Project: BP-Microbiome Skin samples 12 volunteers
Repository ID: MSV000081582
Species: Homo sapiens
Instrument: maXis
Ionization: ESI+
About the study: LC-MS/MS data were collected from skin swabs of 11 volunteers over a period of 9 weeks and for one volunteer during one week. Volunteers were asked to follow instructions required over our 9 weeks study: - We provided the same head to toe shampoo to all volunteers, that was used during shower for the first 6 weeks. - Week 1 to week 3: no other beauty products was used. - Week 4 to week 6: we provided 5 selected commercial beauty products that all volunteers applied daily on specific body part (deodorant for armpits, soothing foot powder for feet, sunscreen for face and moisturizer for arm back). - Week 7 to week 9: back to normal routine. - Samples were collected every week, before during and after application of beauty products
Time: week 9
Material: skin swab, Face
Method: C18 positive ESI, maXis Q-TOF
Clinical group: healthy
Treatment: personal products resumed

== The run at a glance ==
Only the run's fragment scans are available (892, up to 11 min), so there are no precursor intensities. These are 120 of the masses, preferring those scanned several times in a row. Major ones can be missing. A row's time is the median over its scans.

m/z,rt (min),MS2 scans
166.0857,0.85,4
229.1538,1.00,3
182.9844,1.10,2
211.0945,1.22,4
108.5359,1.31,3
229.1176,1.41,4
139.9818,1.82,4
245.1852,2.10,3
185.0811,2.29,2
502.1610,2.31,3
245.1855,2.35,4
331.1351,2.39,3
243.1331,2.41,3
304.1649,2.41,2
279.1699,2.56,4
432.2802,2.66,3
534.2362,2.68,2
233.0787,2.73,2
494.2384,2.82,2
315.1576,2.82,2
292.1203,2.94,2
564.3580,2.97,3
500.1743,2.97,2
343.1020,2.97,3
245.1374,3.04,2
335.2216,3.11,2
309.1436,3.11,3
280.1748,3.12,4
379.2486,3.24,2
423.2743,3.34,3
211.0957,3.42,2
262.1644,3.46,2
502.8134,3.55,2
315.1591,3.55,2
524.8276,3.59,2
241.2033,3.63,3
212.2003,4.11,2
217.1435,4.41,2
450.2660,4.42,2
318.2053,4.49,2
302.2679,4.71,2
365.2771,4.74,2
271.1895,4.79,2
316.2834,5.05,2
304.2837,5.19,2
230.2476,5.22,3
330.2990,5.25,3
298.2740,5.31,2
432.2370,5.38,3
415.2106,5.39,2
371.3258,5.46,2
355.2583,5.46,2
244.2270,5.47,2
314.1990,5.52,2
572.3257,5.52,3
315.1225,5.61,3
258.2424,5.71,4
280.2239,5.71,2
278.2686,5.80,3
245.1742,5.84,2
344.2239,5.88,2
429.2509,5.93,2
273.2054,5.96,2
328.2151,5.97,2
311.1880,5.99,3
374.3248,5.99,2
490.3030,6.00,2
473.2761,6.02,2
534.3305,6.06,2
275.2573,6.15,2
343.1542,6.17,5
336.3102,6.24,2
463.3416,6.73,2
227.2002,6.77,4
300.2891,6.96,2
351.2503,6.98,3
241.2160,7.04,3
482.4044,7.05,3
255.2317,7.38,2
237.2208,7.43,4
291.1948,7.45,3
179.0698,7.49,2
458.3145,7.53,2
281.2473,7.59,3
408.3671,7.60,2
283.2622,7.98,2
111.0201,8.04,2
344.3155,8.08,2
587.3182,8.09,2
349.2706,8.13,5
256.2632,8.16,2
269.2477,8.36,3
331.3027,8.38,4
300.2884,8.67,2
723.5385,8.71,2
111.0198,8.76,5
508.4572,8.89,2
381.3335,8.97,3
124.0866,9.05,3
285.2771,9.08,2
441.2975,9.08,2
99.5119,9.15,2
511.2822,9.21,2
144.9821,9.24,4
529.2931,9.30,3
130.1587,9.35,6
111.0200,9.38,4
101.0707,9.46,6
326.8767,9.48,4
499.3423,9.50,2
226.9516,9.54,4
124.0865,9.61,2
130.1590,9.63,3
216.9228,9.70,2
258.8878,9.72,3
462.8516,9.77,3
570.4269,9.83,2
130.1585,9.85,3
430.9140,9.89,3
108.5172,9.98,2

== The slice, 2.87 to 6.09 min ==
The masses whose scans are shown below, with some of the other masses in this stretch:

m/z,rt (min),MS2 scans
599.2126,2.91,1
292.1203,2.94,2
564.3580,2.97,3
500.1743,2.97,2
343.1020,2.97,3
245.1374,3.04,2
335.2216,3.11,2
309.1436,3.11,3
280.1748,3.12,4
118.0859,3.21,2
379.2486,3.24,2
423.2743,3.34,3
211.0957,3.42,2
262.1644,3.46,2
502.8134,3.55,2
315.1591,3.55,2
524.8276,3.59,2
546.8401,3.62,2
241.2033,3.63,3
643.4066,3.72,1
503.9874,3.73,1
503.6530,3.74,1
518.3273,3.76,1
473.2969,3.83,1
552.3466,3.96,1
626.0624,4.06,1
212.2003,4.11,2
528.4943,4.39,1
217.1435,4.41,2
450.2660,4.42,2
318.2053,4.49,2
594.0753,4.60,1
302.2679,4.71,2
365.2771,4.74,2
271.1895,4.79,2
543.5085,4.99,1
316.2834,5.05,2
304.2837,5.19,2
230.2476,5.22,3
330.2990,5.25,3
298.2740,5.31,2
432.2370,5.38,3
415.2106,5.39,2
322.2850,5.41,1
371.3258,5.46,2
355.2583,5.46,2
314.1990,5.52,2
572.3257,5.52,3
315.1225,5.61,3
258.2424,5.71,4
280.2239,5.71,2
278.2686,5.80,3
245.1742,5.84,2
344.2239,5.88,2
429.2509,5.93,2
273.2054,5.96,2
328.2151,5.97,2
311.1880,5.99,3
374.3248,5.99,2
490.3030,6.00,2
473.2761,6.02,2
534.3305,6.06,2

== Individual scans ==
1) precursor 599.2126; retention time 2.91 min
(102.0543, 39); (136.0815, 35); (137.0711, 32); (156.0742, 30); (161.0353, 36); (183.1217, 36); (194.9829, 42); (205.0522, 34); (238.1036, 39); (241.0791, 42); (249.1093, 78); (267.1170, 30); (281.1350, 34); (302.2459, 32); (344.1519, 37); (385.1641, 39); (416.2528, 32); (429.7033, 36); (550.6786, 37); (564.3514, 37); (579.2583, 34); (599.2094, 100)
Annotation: By mass alone: 102.0543 C4H8NO2+. No confident formula. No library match.

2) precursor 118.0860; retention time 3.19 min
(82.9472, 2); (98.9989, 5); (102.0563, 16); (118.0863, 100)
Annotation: Ion formula C5H12NO2+; adduct and structure open.
Fragment ions: 102.0563 C4H8NO2+ (loss of CH4); 118.0863 precursor

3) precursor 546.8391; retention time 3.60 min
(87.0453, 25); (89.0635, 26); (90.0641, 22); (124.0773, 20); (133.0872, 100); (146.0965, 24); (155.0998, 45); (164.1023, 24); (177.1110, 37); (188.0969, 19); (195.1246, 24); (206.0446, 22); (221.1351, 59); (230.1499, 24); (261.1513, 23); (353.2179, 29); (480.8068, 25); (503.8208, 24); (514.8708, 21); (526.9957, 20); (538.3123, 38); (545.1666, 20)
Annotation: By mass alone: 146.0965 C10H12N+, 87.0453 C4H7O2+. No confident formula. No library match.

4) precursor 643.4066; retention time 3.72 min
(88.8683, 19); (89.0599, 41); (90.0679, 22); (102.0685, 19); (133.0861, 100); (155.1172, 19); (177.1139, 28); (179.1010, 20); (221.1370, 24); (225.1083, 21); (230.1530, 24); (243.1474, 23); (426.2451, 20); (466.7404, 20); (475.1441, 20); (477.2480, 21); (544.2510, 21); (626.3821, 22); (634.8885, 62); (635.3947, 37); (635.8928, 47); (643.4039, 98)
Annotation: Precursor loses NH3 to 626.3821. By mass alone: 89.0599 C4H9O2+. Often a marker: 89.0599 (polyethylene glycol unit); isomers are possible. No confident formula. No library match.

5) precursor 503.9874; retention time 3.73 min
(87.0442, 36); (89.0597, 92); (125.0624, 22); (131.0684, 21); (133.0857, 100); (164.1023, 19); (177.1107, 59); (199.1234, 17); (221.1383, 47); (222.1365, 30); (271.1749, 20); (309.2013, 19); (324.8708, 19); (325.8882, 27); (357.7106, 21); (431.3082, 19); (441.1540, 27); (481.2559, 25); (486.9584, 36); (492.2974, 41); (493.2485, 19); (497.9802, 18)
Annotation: Precursor loses NH3 to 486.9584. By mass alone: 89.0597 C4H9O2+, 87.0442 C4H7O2+. Often a marker: 89.0597 (polyethylene glycol unit); isomers are possible. No confident formula. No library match.

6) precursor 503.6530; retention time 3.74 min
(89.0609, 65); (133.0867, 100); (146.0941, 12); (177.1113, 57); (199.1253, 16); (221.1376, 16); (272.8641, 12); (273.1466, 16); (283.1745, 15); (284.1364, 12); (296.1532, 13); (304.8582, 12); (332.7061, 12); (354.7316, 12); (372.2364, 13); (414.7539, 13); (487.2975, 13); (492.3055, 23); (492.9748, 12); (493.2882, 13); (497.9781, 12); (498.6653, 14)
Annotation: By mass alone: 89.0609 C4H9O2+. Often a marker: 89.0609 (polyethylene glycol unit); isomers are possible. No confident formula. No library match.

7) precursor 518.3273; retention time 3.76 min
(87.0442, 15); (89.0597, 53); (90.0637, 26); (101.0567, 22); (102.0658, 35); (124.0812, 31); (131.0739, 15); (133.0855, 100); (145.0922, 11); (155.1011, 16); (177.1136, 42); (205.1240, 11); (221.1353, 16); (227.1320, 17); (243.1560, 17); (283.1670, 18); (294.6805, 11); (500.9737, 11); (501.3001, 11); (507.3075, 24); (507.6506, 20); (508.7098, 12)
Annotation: Precursor loses NH3 to 501.3001. By mass alone: 89.0597 C4H9O2+, 87.0442 C4H7O2+. Often a marker: 89.0597 (polyethylene glycol unit); isomers are possible. No confident formula. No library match.

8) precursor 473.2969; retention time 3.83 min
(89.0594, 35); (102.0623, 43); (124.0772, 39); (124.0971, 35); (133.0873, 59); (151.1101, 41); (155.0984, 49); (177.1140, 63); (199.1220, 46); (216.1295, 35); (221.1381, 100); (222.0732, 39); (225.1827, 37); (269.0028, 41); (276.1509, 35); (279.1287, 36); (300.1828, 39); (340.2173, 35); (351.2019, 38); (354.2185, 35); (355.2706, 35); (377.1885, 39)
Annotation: By mass alone: 89.0594 C4H9O2+. Often a marker: 89.0594 (polyethylene glycol unit); isomers are possible. No confident formula. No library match.

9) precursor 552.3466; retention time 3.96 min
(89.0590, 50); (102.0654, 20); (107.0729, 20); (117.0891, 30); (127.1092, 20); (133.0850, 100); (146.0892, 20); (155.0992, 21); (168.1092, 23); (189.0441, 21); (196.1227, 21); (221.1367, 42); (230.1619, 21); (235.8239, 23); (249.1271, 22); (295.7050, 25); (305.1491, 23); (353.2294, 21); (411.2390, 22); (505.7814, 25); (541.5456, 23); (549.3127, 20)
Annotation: By mass alone: 89.0590 C4H9O2+. Often a marker: 89.0590 (polyethylene glycol unit); isomers are possible. No confident formula. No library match.

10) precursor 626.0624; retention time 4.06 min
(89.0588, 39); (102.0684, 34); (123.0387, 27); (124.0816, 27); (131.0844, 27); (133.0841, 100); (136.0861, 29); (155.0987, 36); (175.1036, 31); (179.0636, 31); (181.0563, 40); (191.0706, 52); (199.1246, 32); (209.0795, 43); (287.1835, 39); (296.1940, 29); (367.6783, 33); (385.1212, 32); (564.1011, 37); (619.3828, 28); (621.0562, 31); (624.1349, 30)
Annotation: By mass alone: 89.0588 C4H9O2+. Often a marker: 89.0588 (polyethylene glycol unit); isomers are possible. No confident formula. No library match.

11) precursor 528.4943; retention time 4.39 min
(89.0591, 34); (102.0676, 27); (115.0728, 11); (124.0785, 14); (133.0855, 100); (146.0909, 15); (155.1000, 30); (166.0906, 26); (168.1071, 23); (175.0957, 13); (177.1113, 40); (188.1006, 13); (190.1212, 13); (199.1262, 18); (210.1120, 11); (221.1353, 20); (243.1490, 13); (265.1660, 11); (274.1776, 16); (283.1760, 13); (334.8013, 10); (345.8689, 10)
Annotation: By mass alone: 146.0909 C5H12N3O2+, 89.0591 C4H9O2+. Often a marker: 89.0591 (polyethylene glycol unit); isomers are possible. No confident formula. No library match.

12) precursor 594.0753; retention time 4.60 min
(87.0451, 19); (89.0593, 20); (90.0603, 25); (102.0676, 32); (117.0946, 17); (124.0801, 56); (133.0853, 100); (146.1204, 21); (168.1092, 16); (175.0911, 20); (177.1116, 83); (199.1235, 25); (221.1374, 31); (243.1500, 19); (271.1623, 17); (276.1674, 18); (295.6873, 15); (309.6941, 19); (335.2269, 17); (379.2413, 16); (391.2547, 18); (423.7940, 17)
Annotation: By mass alone: 89.0593 C4H9O2+, 87.0451 C4H7O2+. Often a marker: 89.0593 (polyethylene glycol unit); isomers are possible. No confident formula. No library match.

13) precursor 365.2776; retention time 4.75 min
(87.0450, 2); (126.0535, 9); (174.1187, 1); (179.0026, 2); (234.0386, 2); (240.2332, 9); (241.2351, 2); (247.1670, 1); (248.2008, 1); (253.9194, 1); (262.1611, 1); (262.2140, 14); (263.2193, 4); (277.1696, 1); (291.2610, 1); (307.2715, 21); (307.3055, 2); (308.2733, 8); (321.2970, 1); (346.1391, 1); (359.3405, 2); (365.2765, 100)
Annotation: Lauramidopropyl betaine, CCCCCCCCCCCC(=O)NCCC[N+](C)(C)CC(=O)[O-] or a close isomer (C19H38N2O3, [M+Na]+). Likely class: Carboxylic acids and derivatives.
Fragment ions: 87.0450 C4H7O2+; 240.2332 C15H30NO+; 247.1670 C14H24NaO2+; 248.2008 C16H26NO+; 365.2765 precursor

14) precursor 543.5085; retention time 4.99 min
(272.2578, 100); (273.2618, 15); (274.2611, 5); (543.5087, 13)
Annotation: The ion at 272.2578 would be the monomer if this is a proton-bound dimer. Tentative formulas, best first: C32H67N2O4+ 0.17. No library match.

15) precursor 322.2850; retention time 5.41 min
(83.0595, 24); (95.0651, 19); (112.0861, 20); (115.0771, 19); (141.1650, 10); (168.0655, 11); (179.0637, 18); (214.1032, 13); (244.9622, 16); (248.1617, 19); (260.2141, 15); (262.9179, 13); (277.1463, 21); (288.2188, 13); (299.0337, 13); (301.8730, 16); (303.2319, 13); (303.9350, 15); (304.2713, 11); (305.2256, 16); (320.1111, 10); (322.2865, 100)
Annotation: Ion formula probably C19H36N3O+. Some main peaks are unassigned, so the spectrum may be mixed.

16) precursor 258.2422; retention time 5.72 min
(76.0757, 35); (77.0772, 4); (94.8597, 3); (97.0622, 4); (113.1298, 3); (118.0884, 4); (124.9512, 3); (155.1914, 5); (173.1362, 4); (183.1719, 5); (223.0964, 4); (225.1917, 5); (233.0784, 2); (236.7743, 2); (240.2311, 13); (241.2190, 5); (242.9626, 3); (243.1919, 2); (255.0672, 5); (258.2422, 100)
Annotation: Likely formula C15H31NO2 ([M+H]+, ion C15H32NO2+).
Structure candidates for C15H31NO2 [M+H]+, most likely first: Lauric isopropanolamide, CCCCCCCCCCCC(=O)NCC(C)O 43%; N-(3-hydroxypropyl)dodecanamide, CCCCCCCCCCCC(=O)NCCCO 4%; other 53%
Fragment ions: 76.0757 C3H10NO+; 240.2311 C15H30NO+ (loss of H2O); 258.2422 precursor

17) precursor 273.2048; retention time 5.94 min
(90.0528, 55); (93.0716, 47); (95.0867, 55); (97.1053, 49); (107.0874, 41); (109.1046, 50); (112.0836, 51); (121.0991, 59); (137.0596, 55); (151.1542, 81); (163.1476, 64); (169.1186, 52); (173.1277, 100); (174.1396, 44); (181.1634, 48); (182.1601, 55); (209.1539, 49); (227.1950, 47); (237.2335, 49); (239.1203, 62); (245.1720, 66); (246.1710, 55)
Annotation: Precursor loses C2H4 to 245.1720. By mass alone: 95.0867 C7H11+. No confident formula. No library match.

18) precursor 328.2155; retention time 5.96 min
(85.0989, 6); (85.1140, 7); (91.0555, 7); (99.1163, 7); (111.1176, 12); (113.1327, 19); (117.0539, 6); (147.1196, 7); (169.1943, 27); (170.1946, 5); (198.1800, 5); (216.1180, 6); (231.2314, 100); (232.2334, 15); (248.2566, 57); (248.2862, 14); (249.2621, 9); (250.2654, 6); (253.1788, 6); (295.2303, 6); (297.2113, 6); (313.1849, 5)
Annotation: Precursor loses SO3 to 248.2566. By mass alone: 169.1943 C12H25+, 117.0539 C5H9O3+, 113.1327 C8H17+, 111.1176 C8H15+, 99.1163 C7H15+. No confident formula. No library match.

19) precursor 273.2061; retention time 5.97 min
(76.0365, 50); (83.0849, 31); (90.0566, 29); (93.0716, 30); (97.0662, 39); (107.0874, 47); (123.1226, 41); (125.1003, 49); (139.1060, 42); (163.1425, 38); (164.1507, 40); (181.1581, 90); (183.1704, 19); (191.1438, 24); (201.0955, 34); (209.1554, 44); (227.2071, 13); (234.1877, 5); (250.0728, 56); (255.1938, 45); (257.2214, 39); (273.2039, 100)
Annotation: Ion formula probably C15H29O4+. Some main peaks are unassigned, so the spectrum may be mixed.

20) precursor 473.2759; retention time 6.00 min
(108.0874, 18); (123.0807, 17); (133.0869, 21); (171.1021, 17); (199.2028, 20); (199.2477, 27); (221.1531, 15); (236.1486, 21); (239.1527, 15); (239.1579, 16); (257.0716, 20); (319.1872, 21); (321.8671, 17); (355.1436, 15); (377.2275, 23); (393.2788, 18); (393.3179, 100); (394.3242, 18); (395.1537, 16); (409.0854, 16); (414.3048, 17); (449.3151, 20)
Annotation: Ion formula probably C21H45O9S+. Another ion of the same compound would help confirm this. Some main peaks are unassigned, so the spectrum may be mixed.

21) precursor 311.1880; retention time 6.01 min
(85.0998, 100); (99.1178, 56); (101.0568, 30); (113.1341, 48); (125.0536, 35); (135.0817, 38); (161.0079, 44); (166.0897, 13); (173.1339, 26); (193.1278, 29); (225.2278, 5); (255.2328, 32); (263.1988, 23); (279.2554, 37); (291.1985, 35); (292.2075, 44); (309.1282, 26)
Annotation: By mass alone: 99.1178 C7H15+, 85.0998 C6H13+. No confident formula. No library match.

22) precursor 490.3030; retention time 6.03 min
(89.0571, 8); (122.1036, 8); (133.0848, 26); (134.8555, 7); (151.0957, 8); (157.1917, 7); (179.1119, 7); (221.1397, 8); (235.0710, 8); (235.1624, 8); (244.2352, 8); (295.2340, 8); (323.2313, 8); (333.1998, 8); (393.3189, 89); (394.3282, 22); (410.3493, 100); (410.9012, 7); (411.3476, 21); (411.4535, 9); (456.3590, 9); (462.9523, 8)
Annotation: Ion formula C21H48NO9S+; adduct and structure open. This scan alone may not settle the call.

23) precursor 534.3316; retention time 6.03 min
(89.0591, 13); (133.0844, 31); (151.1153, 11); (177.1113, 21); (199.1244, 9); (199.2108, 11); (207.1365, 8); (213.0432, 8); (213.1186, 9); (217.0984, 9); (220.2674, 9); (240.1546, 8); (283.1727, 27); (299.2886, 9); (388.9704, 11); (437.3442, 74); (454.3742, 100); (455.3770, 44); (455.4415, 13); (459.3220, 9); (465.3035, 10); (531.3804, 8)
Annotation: Ion formula probably C23H52NO10S+. This scan alone may not settle the call.

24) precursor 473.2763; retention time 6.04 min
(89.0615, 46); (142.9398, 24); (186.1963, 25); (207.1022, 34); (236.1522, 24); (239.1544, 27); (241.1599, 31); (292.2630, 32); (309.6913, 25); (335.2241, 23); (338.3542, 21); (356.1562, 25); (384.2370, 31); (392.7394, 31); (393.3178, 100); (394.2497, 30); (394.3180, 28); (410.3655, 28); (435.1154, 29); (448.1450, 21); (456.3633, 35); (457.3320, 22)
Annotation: Ion formula probably C21H45O9S+. Another ion of the same compound would help confirm this. Some main peaks are unassigned, so the spectrum may be mixed.

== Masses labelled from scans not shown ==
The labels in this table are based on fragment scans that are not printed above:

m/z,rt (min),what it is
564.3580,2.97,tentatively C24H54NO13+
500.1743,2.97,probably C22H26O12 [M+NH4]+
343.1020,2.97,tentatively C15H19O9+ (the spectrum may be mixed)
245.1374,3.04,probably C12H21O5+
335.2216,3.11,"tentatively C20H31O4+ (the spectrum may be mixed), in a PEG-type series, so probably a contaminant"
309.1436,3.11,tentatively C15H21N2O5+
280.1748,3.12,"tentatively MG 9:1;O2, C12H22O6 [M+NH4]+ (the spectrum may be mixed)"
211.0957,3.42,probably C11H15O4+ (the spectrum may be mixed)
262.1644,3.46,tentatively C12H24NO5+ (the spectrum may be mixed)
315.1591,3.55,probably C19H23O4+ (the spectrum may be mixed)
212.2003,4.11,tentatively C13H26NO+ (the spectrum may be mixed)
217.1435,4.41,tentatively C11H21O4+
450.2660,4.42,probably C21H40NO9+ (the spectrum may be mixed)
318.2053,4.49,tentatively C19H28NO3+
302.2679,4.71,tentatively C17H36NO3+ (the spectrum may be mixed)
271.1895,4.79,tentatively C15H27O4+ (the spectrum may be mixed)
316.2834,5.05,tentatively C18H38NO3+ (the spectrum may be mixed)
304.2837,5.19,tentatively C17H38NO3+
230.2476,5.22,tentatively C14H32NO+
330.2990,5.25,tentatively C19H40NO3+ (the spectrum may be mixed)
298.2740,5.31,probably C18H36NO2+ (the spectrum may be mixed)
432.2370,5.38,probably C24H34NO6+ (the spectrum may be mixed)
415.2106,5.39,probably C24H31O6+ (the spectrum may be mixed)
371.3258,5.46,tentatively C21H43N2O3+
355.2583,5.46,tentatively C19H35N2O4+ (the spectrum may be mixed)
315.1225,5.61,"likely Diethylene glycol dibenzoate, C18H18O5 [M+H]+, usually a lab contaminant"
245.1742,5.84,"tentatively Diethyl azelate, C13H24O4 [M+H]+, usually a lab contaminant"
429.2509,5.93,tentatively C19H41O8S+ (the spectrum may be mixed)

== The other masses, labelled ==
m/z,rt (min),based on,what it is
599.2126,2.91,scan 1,not assigned
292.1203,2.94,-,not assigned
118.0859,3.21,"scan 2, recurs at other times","C5H12NO2+ (perhaps background, or a peak's tail)"
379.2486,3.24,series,"likely a PEG-type polymer or detergent, one of a series 44.026 Da apart in neutral mass"
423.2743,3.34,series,"likely a PEG-type polymer or detergent, one of a series 44.026 Da apart in neutral mass"
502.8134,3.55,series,"likely a PEG-type polymer or detergent, one of a series 44.026 Da apart in neutral mass"
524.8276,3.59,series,"likely a PEG-type polymer or detergent, one of a series 44.026 Da apart in neutral mass"
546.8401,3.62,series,"likely a PEG-type polymer or detergent, one of a series 44.026 Da apart in neutral mass"
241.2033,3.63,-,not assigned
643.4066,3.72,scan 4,not assigned
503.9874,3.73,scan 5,not assigned
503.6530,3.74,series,"likely a PEG-type polymer or detergent, one of a series 44.026 Da apart in neutral mass"
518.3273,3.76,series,"likely a PEG-type polymer or detergent, one of a series 44.026 Da apart in neutral mass"
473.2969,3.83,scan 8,not assigned
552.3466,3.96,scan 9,not assigned
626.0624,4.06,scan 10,not assigned
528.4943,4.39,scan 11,not assigned
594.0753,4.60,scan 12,not assigned
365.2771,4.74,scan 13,"Lauramidopropyl betaine or an isomer, C19H38N2O3 [M+Na]+, usually a lab contaminant"
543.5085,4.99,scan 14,not assigned
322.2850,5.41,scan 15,tentatively C19H36N3O+ (the spectrum may be mixed)
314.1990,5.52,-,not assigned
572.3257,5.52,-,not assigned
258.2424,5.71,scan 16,probably C15H31NO2 [M+H]+
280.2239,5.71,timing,probably [M+Na]+ of the molecule that gives 258.2424 (C15H31NO2)
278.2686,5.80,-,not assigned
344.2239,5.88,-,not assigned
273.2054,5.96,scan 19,tentatively C15H29O4+ (the spectrum may be mixed)
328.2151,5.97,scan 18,not assigned
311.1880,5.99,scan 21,not assigned
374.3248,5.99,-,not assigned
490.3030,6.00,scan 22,probably C21H48NO9S+
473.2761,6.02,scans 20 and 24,tentatively C21H45O9S+ (the spectrum may be mixed)
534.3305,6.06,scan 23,tentatively C23H52NO10S+

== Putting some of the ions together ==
- At 5.71 min, 2 masses probably come from one molecule, C15H31NO2: 258.2424 [M+H]+ and 280.2239 [M+Na]+.